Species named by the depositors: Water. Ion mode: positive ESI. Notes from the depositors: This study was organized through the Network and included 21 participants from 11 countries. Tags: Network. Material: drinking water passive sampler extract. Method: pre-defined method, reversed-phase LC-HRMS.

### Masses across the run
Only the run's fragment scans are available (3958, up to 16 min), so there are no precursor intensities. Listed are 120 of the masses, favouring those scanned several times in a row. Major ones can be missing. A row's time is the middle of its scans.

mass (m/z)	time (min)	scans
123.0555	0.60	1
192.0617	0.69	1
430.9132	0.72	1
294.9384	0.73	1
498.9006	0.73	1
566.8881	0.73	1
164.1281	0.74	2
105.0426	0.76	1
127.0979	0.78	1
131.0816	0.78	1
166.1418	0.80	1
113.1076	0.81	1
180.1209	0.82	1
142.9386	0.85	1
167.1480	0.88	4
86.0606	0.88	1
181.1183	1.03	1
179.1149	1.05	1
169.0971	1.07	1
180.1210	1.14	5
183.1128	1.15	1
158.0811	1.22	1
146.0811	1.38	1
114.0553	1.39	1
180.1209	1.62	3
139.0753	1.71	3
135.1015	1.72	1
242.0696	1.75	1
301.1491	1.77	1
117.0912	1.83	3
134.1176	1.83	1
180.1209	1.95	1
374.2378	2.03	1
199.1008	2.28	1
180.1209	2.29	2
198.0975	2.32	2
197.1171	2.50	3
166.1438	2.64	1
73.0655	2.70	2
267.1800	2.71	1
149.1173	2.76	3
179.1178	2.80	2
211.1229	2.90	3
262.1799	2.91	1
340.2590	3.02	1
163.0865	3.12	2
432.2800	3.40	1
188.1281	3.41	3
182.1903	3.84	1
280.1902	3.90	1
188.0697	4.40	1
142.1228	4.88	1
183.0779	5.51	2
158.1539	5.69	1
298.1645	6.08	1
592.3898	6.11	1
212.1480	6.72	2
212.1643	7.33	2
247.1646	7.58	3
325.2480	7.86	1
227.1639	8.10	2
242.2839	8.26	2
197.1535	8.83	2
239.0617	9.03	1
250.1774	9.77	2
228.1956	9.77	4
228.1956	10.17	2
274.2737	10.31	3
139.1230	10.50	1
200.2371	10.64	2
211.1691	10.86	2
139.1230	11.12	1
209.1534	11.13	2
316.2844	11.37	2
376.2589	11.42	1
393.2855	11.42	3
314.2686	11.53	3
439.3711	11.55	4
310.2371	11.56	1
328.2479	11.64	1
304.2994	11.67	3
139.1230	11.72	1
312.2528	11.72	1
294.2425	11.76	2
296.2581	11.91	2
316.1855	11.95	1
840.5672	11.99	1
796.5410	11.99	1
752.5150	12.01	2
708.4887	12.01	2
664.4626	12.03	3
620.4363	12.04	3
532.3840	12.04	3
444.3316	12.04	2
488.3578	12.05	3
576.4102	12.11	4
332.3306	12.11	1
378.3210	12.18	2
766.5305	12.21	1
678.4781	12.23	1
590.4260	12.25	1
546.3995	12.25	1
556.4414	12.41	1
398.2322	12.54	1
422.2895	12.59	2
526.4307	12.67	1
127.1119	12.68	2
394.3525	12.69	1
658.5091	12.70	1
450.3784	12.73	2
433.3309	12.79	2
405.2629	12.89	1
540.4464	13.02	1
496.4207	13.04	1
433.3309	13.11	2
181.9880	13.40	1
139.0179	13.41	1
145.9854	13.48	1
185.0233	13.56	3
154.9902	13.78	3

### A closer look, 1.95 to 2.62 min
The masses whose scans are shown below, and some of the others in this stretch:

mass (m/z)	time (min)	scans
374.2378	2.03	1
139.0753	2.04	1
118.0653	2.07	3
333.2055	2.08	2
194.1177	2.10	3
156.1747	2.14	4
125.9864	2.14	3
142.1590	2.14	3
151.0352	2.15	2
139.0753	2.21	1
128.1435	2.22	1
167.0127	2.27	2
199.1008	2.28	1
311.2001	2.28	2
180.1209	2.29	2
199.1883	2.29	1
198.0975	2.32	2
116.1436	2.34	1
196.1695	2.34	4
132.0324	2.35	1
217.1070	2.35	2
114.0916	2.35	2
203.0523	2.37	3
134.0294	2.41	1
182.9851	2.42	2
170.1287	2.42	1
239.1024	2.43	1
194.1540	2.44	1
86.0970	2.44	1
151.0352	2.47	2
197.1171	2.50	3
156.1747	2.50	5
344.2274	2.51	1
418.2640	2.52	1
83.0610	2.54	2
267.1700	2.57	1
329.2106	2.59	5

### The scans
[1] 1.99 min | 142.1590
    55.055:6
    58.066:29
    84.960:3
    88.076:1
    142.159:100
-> Ion formula C9H20N+; adduct and structure open.
Peak assignments: 55.055 C4H7+ (C5H13N lost); 58.066 C3H8N+ (C6H12 lost); 142.159 precursor

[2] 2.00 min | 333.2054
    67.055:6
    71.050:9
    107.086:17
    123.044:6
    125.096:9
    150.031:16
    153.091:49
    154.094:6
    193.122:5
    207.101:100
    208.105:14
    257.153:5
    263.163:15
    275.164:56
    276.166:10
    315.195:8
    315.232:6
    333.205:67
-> Ion C20H29O4+, likely [M+H]+ of C20H28O4; structure open. Likely class: Benzopyrans.
Peak assignments: 67.055 C5H7+; 71.050 C4H7O+; 107.086 C8H11+; 123.044 C7H7O2+; 125.096 C8H13O+; 150.031 C8H6O3+•; 153.091 C9H13O2+; 193.122 C12H17O2+; 207.101 C12H15O3+; 257.153 C17H21O2+ (C3H8O2 lost); 315.195 C20H27O3+ (H2O lost); 333.205 precursor
Possible structures for C20H28O4 [M+H]+ (probability): Cannabichromanon, CCCCCc1cc(O)c2c(c1)OC(C)(C)C(CCC(C)=O)C2=O, p=0.53; other, p=0.47

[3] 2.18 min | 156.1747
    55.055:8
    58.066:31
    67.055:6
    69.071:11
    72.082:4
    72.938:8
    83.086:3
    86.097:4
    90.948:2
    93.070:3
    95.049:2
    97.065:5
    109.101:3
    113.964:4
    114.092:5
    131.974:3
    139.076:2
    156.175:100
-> Tentative composition C10H22N+. A better scan would help confirm this.
Peak assignments: 55.055 C4H7+; 67.055 C5H7+; 69.071 C5H9+ (C5H13N lost); 83.086 C6H11+ (C4H11N lost); 156.175 precursor

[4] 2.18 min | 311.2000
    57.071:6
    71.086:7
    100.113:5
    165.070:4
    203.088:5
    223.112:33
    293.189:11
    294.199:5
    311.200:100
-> [M+H]+ of C21H26O2; a weak lead is Cannabinol, CCCCCc1cc(O)c2c(c1)OC(C)(C)c1ccc(C)cc1-2 or something close to it.
Peak assignments: 57.071 C4H9+; 71.086 C5H11+; 165.070 C13H9+; 223.112 C16H15O+ (C5H12O lost); 294.199 C21H26O+•; 311.200 precursor
Possible structures for C21H26O2 [M+H]+ (probability): Cannabinol, CCCCCc1cc(O)c2c(c1)OC(C)(C)c1ccc(C)cc1-2, p=0.33; 6,6,10-trimethyl-3-pentylbenzo[c]chromen-1-ol, CCCCCc1cc(O)c2c(c1)OC(C)(C)c1cccc(C)c1-2, p=0.04; other, p=0.63

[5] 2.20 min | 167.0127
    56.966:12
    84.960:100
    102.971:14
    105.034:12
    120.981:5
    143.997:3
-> Reads as inorganic or metal-containing ion.

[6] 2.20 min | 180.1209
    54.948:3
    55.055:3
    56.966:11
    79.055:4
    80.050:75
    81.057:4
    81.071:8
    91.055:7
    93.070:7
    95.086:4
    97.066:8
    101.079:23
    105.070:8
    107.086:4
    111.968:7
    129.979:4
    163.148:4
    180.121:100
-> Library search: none. No formula scored well.

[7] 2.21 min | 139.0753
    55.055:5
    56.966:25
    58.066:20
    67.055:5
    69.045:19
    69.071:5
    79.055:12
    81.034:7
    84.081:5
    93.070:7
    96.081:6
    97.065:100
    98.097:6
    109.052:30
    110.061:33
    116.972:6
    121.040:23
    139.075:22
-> Ion C8H11O2+, likely [M+H]+ of C8H10O2; structure open.

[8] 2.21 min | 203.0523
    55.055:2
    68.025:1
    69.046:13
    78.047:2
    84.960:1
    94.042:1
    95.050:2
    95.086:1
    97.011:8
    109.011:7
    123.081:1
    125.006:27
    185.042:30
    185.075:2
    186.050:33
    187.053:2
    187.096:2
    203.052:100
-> Tentatively Diphenylsulfoxide, [O-][S+](c1ccccc1)c1ccccc1 (C12H10OS, [M+H]+). Likely class: Benzene and substituted derivatives.
Peak assignments: 55.055 C4H7+; 95.050 C6H7O+; 97.011 C5H5S+; 109.011 C6H5S+ (C6H6O lost); 125.006 C6H5OS+ (C6H6 lost); 185.042 C12H9S+ (H2O lost); 186.050 C12H10S+•; 203.052 precursor
Possible structures for C12H10OS [M+H]+ (probability): Diphenylsulfoxide, [O-][S+](c1ccccc1)c1ccccc1, p=0.58; other, p=0.42

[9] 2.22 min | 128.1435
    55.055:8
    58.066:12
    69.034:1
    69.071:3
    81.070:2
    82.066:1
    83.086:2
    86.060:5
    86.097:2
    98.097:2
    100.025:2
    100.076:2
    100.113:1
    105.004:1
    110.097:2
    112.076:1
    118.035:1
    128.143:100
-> Ion C8H18N+, likely [M+H]+ of C8H17N; structure open.
Peak assignments: 55.055 C4H7+ (C4H11N lost); 58.066 C3H8N+ (C5H10 lost); 69.071 C5H9+ (C3H9N lost); 83.086 C6H11+ (C2H7N lost); 86.097 C5H12N+ (C3H6 lost); 98.097 C6H12N+ (C2H6 lost); 100.113 C6H14N+ (C2H4 lost); 128.143 precursor
Possible structures for C8H17N [M+H]+ (probability): N-ethylhex-2-en-1-amine, CCCC=CCNCC, p=0.21; N-Ethyl-hexahydro-1H-azepine, CCN1CCCCCC1, p=0.05; N-Ethylcyclohexylamine, CCNC1CCCCC1, p=0.03; other, p=0.71

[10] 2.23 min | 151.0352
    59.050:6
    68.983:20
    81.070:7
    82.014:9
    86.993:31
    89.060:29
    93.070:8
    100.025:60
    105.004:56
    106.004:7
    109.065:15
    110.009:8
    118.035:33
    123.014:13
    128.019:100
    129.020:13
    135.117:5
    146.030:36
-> Reads as magnesium adduct ion (MgC5H7N2O2+).

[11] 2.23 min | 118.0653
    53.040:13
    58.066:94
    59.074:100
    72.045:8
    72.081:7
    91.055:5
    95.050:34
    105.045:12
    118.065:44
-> Ion formula C8H8N+; adduct and structure open.

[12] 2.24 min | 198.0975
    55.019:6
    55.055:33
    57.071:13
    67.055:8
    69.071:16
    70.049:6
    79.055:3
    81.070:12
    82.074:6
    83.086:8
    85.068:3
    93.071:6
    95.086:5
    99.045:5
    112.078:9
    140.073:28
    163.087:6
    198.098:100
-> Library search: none. No formula scored well.

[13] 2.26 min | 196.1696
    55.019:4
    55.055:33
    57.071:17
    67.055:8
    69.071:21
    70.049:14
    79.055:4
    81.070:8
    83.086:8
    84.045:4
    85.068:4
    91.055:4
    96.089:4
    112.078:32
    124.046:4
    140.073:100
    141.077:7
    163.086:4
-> Ion formula C12H22NO+; adduct and structure open. A better scan would help confirm this. Some main peaks are unassigned, so the spectrum may be mixed.

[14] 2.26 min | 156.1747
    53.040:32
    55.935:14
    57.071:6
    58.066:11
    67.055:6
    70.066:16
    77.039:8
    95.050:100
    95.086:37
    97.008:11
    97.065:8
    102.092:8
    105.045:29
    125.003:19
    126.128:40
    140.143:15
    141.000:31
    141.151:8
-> Tentative composition C10H22N+. Some main peaks are unassigned, so the spectrum may be mixed.

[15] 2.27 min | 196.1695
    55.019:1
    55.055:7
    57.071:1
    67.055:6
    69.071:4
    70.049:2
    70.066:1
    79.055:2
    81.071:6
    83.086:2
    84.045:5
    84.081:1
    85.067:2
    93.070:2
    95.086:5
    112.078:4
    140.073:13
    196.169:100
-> Ion C12H22NO+, likely [M+H]+ of C12H21NO; structure open.
Peak assignments: 55.019 C3H3O+; 55.055 C4H7+; 57.071 C4H9+; 67.055 C5H7+; 69.071 C5H9+; 70.066 C4H8N+; 79.055 C6H7+; 81.071 C6H9+; 83.086 C6H11+; 84.045 C4H6NO+; 84.081 C5H10N+; 93.070 C7H9+; 95.086 C7H11+; 196.169 precursor
Possible structures for C12H21NO [M+H]+ (probability): 5-[(E)-oct-1-enyl]pyrrolidin-2-one, CCCCCCC=CC1CCC(=O)N1, p=0.16; other, p=0.84

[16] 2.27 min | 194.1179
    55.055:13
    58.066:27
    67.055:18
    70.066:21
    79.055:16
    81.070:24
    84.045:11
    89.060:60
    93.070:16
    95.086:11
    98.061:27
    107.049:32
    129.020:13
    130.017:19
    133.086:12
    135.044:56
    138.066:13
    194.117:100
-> Tentative composition C11H16NO2+. A better scan would help confirm this.
Peak assignments: 55.055 C4H7+; 58.066 C3H8N+; 67.055 C5H7+; 70.066 C4H8N+; 79.055 C6H7+; 81.070 C6H9+; 84.045 C4H6NO+; 93.070 C7H9+; 95.086 C7H11+ (C4H5NO2 lost); 98.061 C5H8NO+ (C6H8O lost); 107.049 C7H7O+ (C4H9NO lost); 135.044 C8H7O2+ (C3H9N lost); 194.117 precursor

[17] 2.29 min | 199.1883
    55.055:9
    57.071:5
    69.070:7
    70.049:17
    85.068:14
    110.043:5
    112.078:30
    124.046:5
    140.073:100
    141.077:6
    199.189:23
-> Tentative composition C12H24NO+. What was isolated is the M+1 isotope of that ion.

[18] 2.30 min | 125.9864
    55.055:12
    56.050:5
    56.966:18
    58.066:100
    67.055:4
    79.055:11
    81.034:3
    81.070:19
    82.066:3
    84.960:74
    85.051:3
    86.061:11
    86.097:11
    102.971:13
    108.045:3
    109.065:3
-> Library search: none. No formula scored well.

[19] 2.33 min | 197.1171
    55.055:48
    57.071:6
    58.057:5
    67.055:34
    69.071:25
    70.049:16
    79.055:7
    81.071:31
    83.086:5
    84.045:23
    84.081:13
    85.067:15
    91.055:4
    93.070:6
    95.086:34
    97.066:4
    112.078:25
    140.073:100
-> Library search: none. No formula scored well. Fragments with one fitting formula: 95.086 C7H11+, 93.070 C7H9+, 79.055 C6H7+.

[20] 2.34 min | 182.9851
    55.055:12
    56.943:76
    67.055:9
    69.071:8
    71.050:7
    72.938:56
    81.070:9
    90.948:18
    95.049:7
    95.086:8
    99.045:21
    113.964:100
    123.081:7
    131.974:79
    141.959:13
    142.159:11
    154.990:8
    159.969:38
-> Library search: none. No formula scored well.

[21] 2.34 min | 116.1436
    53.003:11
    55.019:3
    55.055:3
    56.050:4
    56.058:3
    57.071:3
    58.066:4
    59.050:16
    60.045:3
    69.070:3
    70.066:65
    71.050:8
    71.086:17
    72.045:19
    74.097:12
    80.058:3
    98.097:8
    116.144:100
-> Tentative composition C7H18N+. This spectrum alone may not be enough to confirm it.

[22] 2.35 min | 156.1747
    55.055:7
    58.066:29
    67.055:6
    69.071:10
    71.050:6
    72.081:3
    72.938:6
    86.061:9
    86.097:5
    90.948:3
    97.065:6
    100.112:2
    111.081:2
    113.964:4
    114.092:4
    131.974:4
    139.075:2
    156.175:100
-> Tentative composition C10H22N+. A better scan would help confirm this.
Peak assignments: 55.055 C4H7+; 67.055 C5H7+; 69.071 C5H9+ (C5H13N lost); 156.175 precursor

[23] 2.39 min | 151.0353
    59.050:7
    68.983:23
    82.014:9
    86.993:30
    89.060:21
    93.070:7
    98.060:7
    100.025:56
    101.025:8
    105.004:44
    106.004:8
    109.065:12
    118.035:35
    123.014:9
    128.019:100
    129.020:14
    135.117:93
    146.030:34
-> Reads as magnesium adduct ion (MgC5H7N2O2+). A better scan would help confirm this.

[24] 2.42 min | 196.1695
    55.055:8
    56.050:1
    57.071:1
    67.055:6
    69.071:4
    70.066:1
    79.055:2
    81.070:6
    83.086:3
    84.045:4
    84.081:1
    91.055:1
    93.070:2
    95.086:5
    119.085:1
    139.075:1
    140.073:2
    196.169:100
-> Ion C12H22NO+, likely [M+H]+ of C12H21NO; structure open.
Peak assignments: 55.055 C4H7+; 56.050 C3H6N+; 57.071 C4H9+; 67.055 C5H7+; 69.071 C5H9+; 70.066 C4H8N+; 79.055 C6H7+; 81.070 C6H9+; 83.086 C6H11+; 84.045 C4H6NO+; 84.081 C5H10N+; 91.055 C7H7+; 93.070 C7H9+; 95.086 C7H11+; 119.085 C9H11+; 196.169 precursor
Possible structures for C12H21NO [M+H]+ (probability): 5-[(E)-oct-1-enyl]pyrrolidin-2-one, CCCCCCC=CC1CCC(=O)N1, p=0.16; other, p=0.84

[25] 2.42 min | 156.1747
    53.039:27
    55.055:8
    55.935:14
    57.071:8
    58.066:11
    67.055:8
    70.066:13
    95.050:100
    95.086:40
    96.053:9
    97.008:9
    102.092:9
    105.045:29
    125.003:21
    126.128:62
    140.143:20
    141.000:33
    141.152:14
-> Tentative composition C10H22N+. Some main peaks are unassigned, so the spectrum may be mixed.

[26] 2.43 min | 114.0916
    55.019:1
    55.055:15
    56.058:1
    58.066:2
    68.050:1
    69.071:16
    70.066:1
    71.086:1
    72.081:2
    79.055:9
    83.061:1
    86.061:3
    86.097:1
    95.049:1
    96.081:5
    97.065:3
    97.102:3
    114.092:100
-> Tentatively Caprolactam, OC1=NCCCCC1 (C6H11NO, [M+H]+).
Peak assignments: 55.055 C4H7+ (C2H5NO lost); 58.066 C3H8N+ (C3H4O lost); 69.071 C5H9+ (CH3NO lost); 70.066 C4H8N+ (C2H4O lost); 71.086 C5H11+ (HNCO lost); 72.081 C4H10N+ (C2H2O lost); 79.055 C6H7+ (H2O + NH3 lost); 86.061 C4H8NO+ (C2H4 lost); 96.081 C6H10N+ (H2O lost); 97.065 C6H9O+ (NH3 lost); 114.092 precursor
Possible structures for C6H11NO [M+H]+ (probability): Caprolactam, OC1=NCCCCC1, p=0.54; Cyclohexanone oxime, ON=C1CCCCC1, p=0.07; other, p=0.39

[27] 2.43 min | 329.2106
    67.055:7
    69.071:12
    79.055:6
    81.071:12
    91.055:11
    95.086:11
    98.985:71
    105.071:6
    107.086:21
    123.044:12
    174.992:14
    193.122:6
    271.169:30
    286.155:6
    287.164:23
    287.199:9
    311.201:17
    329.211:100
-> Ion C21H29O3+, likely [M+H]+ of C21H28O3; structure open.

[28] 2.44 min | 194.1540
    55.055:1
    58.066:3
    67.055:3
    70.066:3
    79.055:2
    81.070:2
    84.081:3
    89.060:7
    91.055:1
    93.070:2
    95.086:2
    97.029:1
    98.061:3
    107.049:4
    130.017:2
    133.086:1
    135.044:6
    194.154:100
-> Tentative composition C12H20NO+. This spectrum alone may not be enough to confirm it.
Peak assignments: 55.055 C4H7+; 58.066 C3H8N+; 67.055 C5H7+; 70.066 C4H8N+; 79.055 C6H7+; 81.070 C6H9+; 84.081 C5H10N+; 91.055 C7H7+; 93.070 C7H9+; 95.086 C7H11+ (C5H9NO lost); 98.061 C5H8NO+ (C7H12 lost); 107.049 C7H7O+ (C5H13N lost); 194.154 precursor
Possible structures for C12H19NO [M+H]+ (probability): 1-azatricyclo[7.3.1.05,13]tridecan-2-one, O=C1CCC2CCCC3CCCN1C32, p=0.12; other, p=0.88

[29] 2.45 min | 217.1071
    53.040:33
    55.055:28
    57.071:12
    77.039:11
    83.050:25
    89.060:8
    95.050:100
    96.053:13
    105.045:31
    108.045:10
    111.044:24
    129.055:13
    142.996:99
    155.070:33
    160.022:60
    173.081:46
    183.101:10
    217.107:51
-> [M+H]+ of C10H16O5; a weak lead is Lactone G (AA-DEG), O=C1CCCCC(=O)OCCOCCO1 or something close to it.
Peak assignments: 53.040 C4H5+; 55.055 C4H7+; 57.071 C4H9+; 77.039 C6H5+; 83.050 C5H7O+; 89.060 C4H9O2+; 95.050 C6H7O+; 111.044 C6H7O2+; 129.055 C6H9O3+ (C4H8O2 lost); 155.070 C8H11O3+ (C2H6O2 lost); 173.081 C8H13O4+ (C2H4O lost); 217.107 precursor
Possible structures for C10H16O5 [M+H]+ (probability): Lactone G (AA-DEG), O=C1CCCCC(=O)OCCOCCO1, p=0.28; other, p=0.72

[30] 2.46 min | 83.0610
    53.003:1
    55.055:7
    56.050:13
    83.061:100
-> Ion C4H7N2+, likely [M+H]+ of C4H6N2; structure open.
Peak assignments: 56.050 C3H6N+ (HCN lost); 83.061 precursor
Possible structures for C4H6N2 [M+H]+ (probability): Fomepizole, Cc1cn[nH]c1, p=0.19; 4-methylimidazole, Cc1cnc[nH]1, p=0.06; 1-Methylimidazole, Cn1ccnc1, p=0.05; 2-Methylimidazole, Cc1ncc[nH]1, p=0.04; other, p=0.66

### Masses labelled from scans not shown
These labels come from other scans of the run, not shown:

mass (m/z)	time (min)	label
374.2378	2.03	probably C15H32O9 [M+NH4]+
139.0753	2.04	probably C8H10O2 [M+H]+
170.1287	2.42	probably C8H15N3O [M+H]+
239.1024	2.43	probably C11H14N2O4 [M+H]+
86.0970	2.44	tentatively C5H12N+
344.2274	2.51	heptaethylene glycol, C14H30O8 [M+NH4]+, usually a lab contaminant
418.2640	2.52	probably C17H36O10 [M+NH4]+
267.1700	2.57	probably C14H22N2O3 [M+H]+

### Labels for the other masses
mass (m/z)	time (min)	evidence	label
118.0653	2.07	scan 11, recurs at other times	probably C8H8N+ (perhaps background, or a peak's tail)
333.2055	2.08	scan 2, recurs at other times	probably C20H28O4 [M+H]+ (perhaps background, or a peak's tail)
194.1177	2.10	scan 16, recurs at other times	tentatively C11H16NO2+ (perhaps background, or a peak's tail)
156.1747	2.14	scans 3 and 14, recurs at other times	tentatively C10H22N+ (perhaps background, or a peak's tail)
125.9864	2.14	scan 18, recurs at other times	no label (perhaps background, or a peak's tail)
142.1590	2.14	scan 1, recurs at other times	C9H20N+ (perhaps background, or a peak's tail)
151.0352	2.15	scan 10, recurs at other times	probably a magnesium adduct ion (perhaps background, or a peak's tail)
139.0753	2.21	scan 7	probably C8H10O2 [M+H]+
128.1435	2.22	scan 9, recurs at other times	probably C8H17N [M+H]+ (perhaps background, or a peak's tail)
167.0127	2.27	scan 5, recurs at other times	probably an inorganic or metal-containing ion (perhaps background, or a peak's tail)
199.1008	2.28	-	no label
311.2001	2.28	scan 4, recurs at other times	tentatively Cannabinol or an isomer, C21H26O2 [M+H]+ (perhaps background, or a peak's tail)
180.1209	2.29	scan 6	no label
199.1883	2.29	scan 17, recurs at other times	perhaps an isotope peak of C12H24NO+ (perhaps background, or a peak's tail)
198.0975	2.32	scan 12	no label
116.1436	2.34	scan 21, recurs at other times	tentatively C7H18N+ (perhaps background, or a peak's tail)
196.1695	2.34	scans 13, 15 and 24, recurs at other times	probably C12H21NO [M+H]+ (perhaps background, or a peak's tail)
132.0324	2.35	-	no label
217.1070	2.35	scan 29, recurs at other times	tentatively Lactone G (AA-DEG) or an isomer, C10H16O5 [M+H]+, usually a lab contaminant (perhaps background, or a peak's tail)
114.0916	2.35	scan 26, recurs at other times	tentatively Caprolactam, C6H11NO [M+H]+, usually a lab contaminant (perhaps background, or a peak's tail)
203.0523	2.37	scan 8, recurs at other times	tentatively Diphenylsulfoxide, C12H10OS [M+H]+, usually a lab contaminant (perhaps background, or a peak's tail)
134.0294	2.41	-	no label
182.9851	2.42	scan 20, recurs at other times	no label (perhaps background, or a peak's tail)
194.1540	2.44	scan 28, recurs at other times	tentatively C12H20NO+ (perhaps background, or a peak's tail)
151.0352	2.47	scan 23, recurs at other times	probably a magnesium adduct ion (perhaps background, or a peak's tail)
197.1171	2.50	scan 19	no label
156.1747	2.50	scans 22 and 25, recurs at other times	tentatively C10H22N+ (perhaps background, or a peak's tail)
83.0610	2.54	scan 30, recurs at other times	probably C4H6N2 [M+H]+ (perhaps background, or a peak's tail)
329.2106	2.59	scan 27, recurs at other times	probably C21H28O3 [M+H]+ (perhaps background, or a peak's tail)